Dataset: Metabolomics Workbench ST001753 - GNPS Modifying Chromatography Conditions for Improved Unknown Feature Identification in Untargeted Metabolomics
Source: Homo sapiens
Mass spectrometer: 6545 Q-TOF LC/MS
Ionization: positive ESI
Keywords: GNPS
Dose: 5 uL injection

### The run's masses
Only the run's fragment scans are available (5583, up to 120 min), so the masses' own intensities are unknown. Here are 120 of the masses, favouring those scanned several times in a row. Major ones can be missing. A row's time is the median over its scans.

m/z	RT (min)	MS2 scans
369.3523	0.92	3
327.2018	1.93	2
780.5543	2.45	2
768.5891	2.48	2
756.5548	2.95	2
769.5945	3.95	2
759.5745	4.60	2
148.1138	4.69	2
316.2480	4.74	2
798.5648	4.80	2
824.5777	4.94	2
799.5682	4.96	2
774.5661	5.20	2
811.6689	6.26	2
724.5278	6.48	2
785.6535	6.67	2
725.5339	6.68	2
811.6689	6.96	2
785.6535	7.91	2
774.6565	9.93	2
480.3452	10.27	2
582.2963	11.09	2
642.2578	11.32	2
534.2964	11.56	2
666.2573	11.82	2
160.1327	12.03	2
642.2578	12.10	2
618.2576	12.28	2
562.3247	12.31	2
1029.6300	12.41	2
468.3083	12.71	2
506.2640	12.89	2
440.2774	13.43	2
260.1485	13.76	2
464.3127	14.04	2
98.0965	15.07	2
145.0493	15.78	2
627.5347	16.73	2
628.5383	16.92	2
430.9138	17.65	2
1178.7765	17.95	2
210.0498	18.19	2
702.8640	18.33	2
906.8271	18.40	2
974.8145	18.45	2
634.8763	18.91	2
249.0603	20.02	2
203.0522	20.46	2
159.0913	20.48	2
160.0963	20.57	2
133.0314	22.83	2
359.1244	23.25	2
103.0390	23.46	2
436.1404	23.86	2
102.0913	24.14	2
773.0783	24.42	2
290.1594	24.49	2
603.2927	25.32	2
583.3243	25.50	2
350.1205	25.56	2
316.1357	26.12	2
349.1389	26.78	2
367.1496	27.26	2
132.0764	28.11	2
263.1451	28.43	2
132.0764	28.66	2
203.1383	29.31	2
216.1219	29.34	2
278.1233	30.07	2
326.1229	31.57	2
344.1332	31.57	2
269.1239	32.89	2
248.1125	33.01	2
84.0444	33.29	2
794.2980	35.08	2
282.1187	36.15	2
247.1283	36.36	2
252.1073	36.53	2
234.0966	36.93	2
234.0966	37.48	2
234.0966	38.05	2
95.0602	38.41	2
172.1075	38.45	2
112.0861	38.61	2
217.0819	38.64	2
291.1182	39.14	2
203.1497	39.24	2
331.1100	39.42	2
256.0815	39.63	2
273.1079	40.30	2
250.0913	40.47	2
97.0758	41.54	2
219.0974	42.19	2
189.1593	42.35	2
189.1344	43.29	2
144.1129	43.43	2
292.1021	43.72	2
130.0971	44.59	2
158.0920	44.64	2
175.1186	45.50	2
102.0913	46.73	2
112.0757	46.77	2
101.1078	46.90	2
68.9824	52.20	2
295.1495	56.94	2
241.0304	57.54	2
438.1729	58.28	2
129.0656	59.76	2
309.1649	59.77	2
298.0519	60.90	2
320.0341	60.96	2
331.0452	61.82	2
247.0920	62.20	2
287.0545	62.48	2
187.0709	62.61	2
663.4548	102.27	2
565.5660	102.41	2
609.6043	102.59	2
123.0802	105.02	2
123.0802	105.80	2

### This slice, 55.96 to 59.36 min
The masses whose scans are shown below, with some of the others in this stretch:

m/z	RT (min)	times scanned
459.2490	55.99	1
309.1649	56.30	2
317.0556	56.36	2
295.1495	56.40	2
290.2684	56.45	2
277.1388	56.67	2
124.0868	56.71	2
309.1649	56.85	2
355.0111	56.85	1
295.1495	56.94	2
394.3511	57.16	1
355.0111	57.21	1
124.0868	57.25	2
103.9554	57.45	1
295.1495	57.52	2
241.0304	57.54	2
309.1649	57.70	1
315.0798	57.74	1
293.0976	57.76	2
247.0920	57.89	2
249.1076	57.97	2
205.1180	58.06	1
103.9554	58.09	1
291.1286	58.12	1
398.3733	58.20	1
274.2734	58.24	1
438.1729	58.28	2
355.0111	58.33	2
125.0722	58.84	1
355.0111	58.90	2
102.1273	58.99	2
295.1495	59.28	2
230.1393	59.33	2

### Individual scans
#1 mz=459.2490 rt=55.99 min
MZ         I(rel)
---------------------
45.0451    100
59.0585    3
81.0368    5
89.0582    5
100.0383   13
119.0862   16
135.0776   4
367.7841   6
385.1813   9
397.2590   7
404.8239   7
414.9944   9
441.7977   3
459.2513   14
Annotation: Low-mass fragments fit 119.0862 C9H11+, 100.0383 C4H6NO2+. Ranked ion formulas (unconfirmed): C25H35N2O6+, score 0.14.

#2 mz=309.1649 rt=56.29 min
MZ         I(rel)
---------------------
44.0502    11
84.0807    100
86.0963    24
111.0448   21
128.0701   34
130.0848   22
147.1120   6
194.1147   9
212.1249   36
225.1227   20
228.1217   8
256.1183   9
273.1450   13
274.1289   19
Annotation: C12H25N2O7+; most likely C12H24N2O7 as [M+H]+. No structure assigned.
Candidates for C12H24N2O7 [M+H]+, with the chance of each:
  27% fructosyl-lysine, NC(CCCCNCC(=O)C(O)C(O)C(O)CO)C(=O)O
  6% NCCCCC(NCC1(O)OC(CO)C(O)C1O)C(=O)O
  4% NC(CCCCNC1(CO)OC(CO)C(O)C1O)C(=O)O
  4% NC(CCCCNCC1(O)OCC(O)C(O)C1O)C(=O)O
  3% NCCCCC(NCC(=O)C(O)C(O)C(O)CO)C(=O)O
  56% something else
Fragment ions:
  44.0502 C2H6N+
  84.0807 C5H10N+
  86.0963 C5H12N+
  111.0448 C6H7O2+
  128.0701 C6H10NO2+
  147.1120 C6H15N2O2+
  225.1227 C11H17N2O3+
  228.1217 C11H18NO4+
  256.1183 C12H18NO5+ (loss of 2 H2O + NH3)
  273.1450 C12H21N2O5+ (loss of 2 H2O)
  274.1289 C12H20NO6+ (loss of H2O + NH3)

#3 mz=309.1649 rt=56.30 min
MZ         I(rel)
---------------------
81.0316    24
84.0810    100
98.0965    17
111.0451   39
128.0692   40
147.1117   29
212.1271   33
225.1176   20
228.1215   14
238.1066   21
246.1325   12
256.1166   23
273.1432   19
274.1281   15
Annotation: C12H25N2O7+; most likely C12H24N2O7 as [M+H]+. No structure assigned.
Candidates for C12H24N2O7 [M+H]+, with the chance of each:
  27% fructosyl-lysine, NC(CCCCNCC(=O)C(O)C(O)C(O)CO)C(=O)O
  6% NCCCCC(NCC1(O)OC(CO)C(O)C1O)C(=O)O
  4% NC(CCCCNC1(CO)OC(CO)C(O)C1O)C(=O)O
  4% NC(CCCCNCC1(O)OCC(O)C(O)C1O)C(=O)O
  3% NCCCCC(NCC(=O)C(O)C(O)C(O)CO)C(=O)O
  56% something else
Fragment ions:
  84.0810 C5H10N+
  98.0965 C6H12N+
  147.1117 C6H15N2O2+
  212.1271 C11H18NO3+
  228.1215 C11H18NO4+
  238.1066 C12H16NO4+
  246.1325 C11H20NO5+ (loss of CH5NO2)
  256.1166 C12H18NO5+ (loss of 2 H2O + NH3)
  273.1432 C12H21N2O5+ (loss of 2 H2O)
  274.1281 C12H20NO6+ (loss of H2O + NH3)

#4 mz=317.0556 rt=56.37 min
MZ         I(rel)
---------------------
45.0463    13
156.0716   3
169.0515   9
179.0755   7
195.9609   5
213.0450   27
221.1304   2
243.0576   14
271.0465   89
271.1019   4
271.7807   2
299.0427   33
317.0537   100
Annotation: Level 4: C16H10F2N2OS | [M+H]+.
Fragment ions:
  169.0515 C11H7NO+•
  243.0576 C13H11N2OS+ (loss of C3F2)
  271.0465 C15H10FNOS+•
  299.0427 C16H9F2N2S+ (loss of H2O)
  317.0537 C16H11F2N2OS+ precursor

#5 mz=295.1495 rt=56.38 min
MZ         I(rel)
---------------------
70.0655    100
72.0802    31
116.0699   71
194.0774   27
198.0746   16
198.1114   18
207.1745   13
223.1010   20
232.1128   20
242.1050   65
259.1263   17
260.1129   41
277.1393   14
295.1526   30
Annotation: C11H23N2O7+; most likely C11H22N2O7 as [M+H]+. No structure assigned. Class: Carboxylic acids and derivatives.
Candidates for C11H22N2O7 [M+H]+, with the chance of each:
  18% NCCCC(NCC(=O)C(O)C(O)C(O)CO)C(=O)O
  8% NC(CCCNCC(=O)C(O)C(O)C(O)CO)C(=O)O (in silico)
  74% something else
Fragment ions:
  70.0655 C4H8N+
  72.0802 C4H10N+
  116.0699 C5H10NO2+
  198.1114 C10H16NO3+
  260.1129 C11H18NO6+ (loss of H2O + NH3)
  277.1393 C11H21N2O6+ (loss of H2O)
  295.1526 C11H23N2O7+ precursor

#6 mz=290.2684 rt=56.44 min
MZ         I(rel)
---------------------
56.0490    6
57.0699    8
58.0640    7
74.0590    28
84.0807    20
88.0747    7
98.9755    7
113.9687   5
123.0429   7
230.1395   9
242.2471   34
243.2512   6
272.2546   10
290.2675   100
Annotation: Ion formula C16H36NO3+; adduct and structure open.
Fragment ions:
  56.0490 C3H6N+
  57.0699 C4H9+
  74.0590 C3H8NO+
  84.0807 C5H10N+
  88.0747 C4H10NO+
  242.2471 C15H32NO+ (loss of CH4O2)
  290.2675 C16H36NO3+ precursor

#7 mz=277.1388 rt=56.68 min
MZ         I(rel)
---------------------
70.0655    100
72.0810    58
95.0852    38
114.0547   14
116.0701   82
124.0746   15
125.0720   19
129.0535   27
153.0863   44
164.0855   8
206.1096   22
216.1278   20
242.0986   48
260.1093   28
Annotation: C11H21N2O6+; most likely C11H20N2O6 as [M+H]+. No structure assigned.
Fragment ions:
  70.0655 C4H8N+
  72.0810 C4H10N+
  95.0852 C7H11+
  114.0547 C5H8NO2+
  116.0701 C5H10NO2+
  124.0746 C7H10NO+
  129.0535 C6H9O3+
  153.0863 C4H13N2O4+

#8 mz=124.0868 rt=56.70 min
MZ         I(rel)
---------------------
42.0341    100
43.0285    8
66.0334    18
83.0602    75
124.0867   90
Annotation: Ion formula C6H10N3+; adduct and structure open.
Fragment ions:
  42.0341 C2H4N+ (loss of C4H6N2)
  66.0334 C4H4N+ (loss of C2H6N2)
  83.0602 C4H7N2+ (loss of C2H3N)
  124.0867 C6H10N3+ precursor

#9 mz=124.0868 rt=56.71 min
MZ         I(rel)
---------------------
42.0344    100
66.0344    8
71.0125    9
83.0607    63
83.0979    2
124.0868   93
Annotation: Ion formula C6H10N3+; adduct and structure open.
Fragment ions:
  42.0344 C2H4N+ (loss of C4H6N2)
  66.0344 C4H4N+ (loss of C2H6N2)
  83.0607 C4H7N2+ (loss of C2H3N)
  124.0868 C6H10N3+ precursor

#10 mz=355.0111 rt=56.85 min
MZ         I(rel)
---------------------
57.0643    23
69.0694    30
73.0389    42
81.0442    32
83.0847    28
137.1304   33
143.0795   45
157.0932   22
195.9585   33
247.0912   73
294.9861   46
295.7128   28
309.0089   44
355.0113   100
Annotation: Low-mass fragments fit 83.0847 C6H11+, 81.0442 C4H5N2+, 73.0389 C2H5N2O+, 69.0694 C5H9+.

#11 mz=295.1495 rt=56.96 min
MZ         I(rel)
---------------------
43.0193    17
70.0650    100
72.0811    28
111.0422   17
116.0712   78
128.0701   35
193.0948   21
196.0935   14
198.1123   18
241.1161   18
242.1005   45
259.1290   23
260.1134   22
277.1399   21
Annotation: C11H23N2O7+; most likely C11H22N2O7 as [M+H]+. No structure assigned. Class: Carboxylic acids and derivatives.
Candidates for C11H22N2O7 [M+H]+, with the chance of each:
  18% NCCCC(NCC(=O)C(O)C(O)C(O)CO)C(=O)O
  8% NC(CCCNCC(=O)C(O)C(O)C(O)CO)C(=O)O (in silico)
  74% something else
Fragment ions:
  70.0650 C4H8N+
  72.0811 C4H10N+
  116.0712 C5H10NO2+
  128.0701 C6H10NO2+
  198.1123 C10H16NO3+
  259.1290 C11H19N2O5+ (loss of 2 H2O)
  260.1134 C11H18NO6+ (loss of H2O + NH3)
  277.1399 C11H21N2O6+ (loss of H2O)

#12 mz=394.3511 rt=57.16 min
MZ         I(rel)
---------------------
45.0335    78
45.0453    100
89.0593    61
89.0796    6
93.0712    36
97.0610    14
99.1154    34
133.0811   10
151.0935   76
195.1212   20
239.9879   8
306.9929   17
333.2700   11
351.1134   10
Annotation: Low-mass fragments fit 89.0593 C4H9O2+, 45.0335 C2H5O+. Commonly read as 89.0593 (polyethylene glycol unit), though other structures fit.

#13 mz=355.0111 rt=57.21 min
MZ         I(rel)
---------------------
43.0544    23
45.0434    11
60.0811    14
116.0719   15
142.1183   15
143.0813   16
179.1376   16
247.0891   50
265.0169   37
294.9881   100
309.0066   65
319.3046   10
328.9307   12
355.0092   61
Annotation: Precursor loses CH2O2 to 309.0066. Low-mass fragments fit 143.0813 C6H11N2O2+, 60.0811 C3H10N+, 43.0544 C3H7+. Ranked ion formulas (unconfirmed): C14H16BrN2O2S+, score 0.16.

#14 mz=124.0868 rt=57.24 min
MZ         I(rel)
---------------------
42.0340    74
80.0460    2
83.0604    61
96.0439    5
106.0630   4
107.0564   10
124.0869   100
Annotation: Ion formula C6H10N3+; adduct and structure open.
Fragment ions:
  42.0340 C2H4N+ (loss of C4H6N2)
  83.0604 C4H7N2+ (loss of C2H3N)
  124.0869 C6H10N3+ precursor

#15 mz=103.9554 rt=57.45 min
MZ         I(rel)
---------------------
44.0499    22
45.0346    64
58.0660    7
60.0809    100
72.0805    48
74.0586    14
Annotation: No annotation.

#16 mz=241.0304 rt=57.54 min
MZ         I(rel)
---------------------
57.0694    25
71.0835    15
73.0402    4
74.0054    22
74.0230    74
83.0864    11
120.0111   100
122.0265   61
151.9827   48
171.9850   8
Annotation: Putatively Cystine (C6H12N2O4S2, [M+H]+): OC(=O)C(N)CSSCC(N)C(=O)O.
Fragment ions:
  74.0054 C2H4NS+
  74.0230 C2H4NO2+
  120.0111 C3H6NO2S+
  122.0265 C3H8NO2S+
  151.9827 C3H6NO2S2+ (loss of C3H7NO2)

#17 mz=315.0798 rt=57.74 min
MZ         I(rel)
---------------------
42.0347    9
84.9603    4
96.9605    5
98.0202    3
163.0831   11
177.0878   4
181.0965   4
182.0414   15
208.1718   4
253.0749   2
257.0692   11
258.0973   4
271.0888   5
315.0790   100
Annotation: Tentatively EDTA, O=C(O)CN(CCN(CC(=O)O)CC(=O)O)CC(=O)O (C10H16N2O8, [M+Na]+). Class: Carboxylic acids and derivatives.
Candidates for C10H16N2O8 [M+Na]+, with the chance of each:
  67% EDTA, O=C(O)CN(CCN(CC(=O)O)CC(=O)O)CC(=O)O
  33% something else
Fragment ions:
  42.0347 C2H4N+
  98.0202 C2H5NNaO2+
  163.0831 C7H12N2NaO+
  182.0414 C6H9NNaO4+
  271.0888 C9H16N2NaO6+ (loss of CO2)
  315.0790 C10H16N2NaO8+ precursor

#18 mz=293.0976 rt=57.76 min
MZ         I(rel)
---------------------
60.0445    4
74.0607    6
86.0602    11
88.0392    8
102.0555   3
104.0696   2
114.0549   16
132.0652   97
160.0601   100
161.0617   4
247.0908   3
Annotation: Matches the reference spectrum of EDTA. Formula C10H16N2O8, ion [M+H]+, structure O=C(O)CN(CCN(CC(=O)O)CC(=O)O)CC(=O)O. Stereochemistry is not determined.
Fragment ions:
  60.0445 C2H6NO+
  74.0607 C3H8NO+
  86.0602 C4H8NO+
  88.0392 C3H6NO2+
  102.0555 C4H8NO2+
  104.0696 C4H10NO2+
  114.0549 C5H8NO2+
  132.0652 C5H10NO3+
  160.0601 C6H10NO4+ from *CCN(CC(=O)O)CC(=O)O
  247.0908 C9H15N2O6+ (loss of CH2O2)

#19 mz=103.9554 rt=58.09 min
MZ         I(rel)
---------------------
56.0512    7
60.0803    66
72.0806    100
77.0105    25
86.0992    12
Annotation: No confident match or formula.

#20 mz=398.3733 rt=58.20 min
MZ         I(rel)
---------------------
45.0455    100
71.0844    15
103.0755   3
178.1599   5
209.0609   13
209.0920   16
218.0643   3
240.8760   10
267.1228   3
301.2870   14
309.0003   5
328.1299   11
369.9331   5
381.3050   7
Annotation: Low-mass fragments fit 71.0844 C5H11+. Ranked ion formulas (unconfirmed): C23H48N3O2+, score 0.28.

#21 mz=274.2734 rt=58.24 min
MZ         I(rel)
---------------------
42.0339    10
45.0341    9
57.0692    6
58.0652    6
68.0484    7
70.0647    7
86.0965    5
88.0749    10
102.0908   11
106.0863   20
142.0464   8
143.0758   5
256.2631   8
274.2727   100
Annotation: [M+H]+ of C16H35NO2; a weak lead is Lauryldiethanolamine, CCCCCCCCCCCCN(CCO)CCO or something close to it.
Candidates, with the chance of each:
  39% Lauryldiethanolamine, CCCCCCCCCCCCN(CCO)CCO as [M+H]+
  22% Palmitic acid, CCCCCCCCCCCCCCCC(=O)O as [M+NH4]+
  39% something else
Fragment ions:
  42.0339 C2H4N+
  45.0341 C2H5O+
  57.0692 C4H9+
  58.0652 C3H8N+
  70.0647 C4H8N+
  86.0965 C5H12N+
  88.0749 C4H10NO+
  102.0908 C5H12NO+
  106.0863 C4H12NO2+
  256.2631 C16H34NO+ (loss of H2O)
  274.2727 C16H36NO2+ precursor

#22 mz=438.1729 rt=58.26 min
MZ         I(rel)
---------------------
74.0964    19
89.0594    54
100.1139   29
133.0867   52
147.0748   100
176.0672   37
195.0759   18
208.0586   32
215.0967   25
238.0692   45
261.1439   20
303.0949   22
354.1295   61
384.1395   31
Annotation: Precursor loses 3 H2O to 384.1395. Low-mass fragments fit 133.0867 C6H13O3+, 89.0594 C4H9O2+, 74.0964 C4H12N+. Commonly read as 133.0867 (polyethylene glycol unit), 89.0594 (polyethylene glycol unit), though other structures fit.

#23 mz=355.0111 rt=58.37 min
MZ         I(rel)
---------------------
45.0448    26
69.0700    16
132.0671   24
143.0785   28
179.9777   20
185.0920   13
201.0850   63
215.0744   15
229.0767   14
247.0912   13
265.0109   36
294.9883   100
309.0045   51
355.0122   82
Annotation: Precursor loses CH2O2 to 309.0045. Low-mass fragments fit 69.0700 C5H9+.

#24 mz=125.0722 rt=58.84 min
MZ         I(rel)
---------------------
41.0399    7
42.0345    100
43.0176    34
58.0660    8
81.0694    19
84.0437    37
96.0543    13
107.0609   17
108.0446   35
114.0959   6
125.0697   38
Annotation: Tentative composition C6H9N2O+.
Fragment ions:
  42.0345 C2H4N+ (loss of C4H5NO)
  43.0176 C2H3O+ (loss of C4H6N2)
  58.0660 C3H8N+ (loss of C3HNO)
  84.0437 C4H6NO+ (loss of C2H3N)
  107.0609 C6H7N2+ (loss of H2O)
  108.0446 C6H6NO+ (loss of NH3)
  125.0697 C6H9N2O+ precursor

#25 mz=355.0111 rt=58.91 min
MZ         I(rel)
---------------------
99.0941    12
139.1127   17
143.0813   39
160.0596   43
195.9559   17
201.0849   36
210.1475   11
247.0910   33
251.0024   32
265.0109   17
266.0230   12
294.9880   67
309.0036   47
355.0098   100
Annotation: Low-mass fragments fit 143.0813 C6H11N2O2+.

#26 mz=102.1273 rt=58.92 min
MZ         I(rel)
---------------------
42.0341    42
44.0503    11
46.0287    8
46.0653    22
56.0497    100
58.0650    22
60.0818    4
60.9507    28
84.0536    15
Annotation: C6H16N+; most likely C6H15N as [M+H]+. No structure assigned.

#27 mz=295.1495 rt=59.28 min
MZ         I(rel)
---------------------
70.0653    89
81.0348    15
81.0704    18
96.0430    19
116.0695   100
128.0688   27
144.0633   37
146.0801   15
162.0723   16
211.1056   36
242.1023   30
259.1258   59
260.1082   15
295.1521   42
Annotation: C11H23N2O7+; most likely C11H22N2O7 as [M+H]+. No structure assigned. A better scan would help confirm this.
Fragment ions:
  70.0653 C4H8N+
  81.0704 C6H9+
  116.0695 C5H10NO2+
  146.0801 C6H12NO3+
  242.1023 C11H16NO5+ (loss of 2 H2O + NH3)
  295.1521 C11H23N2O7+ precursor

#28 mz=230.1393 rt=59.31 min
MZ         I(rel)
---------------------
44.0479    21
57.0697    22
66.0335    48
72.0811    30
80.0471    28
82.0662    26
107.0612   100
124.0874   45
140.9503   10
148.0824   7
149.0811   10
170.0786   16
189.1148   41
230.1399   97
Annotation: Ion formula C12H16N5+; adduct and structure open. A better scan would help confirm this.
Fragment ions:
  57.0697 C4H9+
  66.0335 C4H4N+
  72.0811 C4H10N+
  107.0612 C6H7N2+
  124.0874 C6H10N3+
  149.0811 C7H9N4+ (loss of C5H7N)
  230.1399 C12H16N5+ precursor

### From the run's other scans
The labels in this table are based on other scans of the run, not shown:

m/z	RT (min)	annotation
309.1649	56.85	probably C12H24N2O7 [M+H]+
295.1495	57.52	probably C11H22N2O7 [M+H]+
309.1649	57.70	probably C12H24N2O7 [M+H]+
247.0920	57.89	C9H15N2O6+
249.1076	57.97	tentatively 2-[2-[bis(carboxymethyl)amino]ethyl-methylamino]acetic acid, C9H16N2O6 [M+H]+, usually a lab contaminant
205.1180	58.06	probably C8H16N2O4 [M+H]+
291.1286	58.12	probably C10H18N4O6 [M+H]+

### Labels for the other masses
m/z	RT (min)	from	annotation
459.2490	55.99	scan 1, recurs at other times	unknown (perhaps background, or a peak's tail)
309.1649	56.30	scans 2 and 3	probably C12H24N2O7 [M+H]+
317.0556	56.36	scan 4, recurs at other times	probably C16H10F2N2OS [M+H]+ (perhaps background, or a peak's tail)
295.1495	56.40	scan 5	probably C11H22N2O7 [M+H]+
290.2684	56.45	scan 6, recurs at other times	C16H36NO3+ (perhaps background, or a peak's tail)
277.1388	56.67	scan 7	probably C11H20N2O6 [M+H]+
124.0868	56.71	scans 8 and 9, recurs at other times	C6H10N3+ (perhaps background, or a peak's tail)
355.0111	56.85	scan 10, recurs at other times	unknown (perhaps background, or a peak's tail)
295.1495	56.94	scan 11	probably C11H22N2O7 [M+H]+
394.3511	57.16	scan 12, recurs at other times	unknown (perhaps background, or a peak's tail)
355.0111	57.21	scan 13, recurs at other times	unknown (perhaps background, or a peak's tail)
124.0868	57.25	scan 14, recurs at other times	C6H10N3+ (perhaps background, or a peak's tail)
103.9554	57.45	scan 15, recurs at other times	unknown (perhaps background, or a peak's tail)
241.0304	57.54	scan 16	putatively Cystine, C6H12N2O4S2 [M+H]+
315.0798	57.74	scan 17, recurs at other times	tentatively EDTA, C10H16N2O8 [M+Na]+, usually a lab contaminant (perhaps background, or a peak's tail)
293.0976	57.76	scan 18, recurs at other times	putatively EDTA, C10H16N2O8 [M+H]+, usually a lab contaminant (perhaps background, or a peak's tail)
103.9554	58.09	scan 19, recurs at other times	unknown (perhaps background, or a peak's tail)
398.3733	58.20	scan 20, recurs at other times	unknown (perhaps background, or a peak's tail)
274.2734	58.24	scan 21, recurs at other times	tentatively Lauryldiethanolamine or an isomer, C16H35NO2 [M+H]+, usually a lab contaminant (perhaps background, or a peak's tail)
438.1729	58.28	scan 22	unknown
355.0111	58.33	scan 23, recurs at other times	unknown (perhaps background, or a peak's tail)
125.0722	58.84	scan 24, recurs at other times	tentatively C6H9N2O+ (perhaps background, or a peak's tail)
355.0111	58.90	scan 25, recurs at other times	unknown (perhaps background, or a peak's tail)
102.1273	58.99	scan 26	probably C6H15N [M+H]+
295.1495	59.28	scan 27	probably C11H22N2O7 [M+H]+
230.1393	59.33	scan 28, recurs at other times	probably C12H16N5+ (perhaps background, or a peak's tail)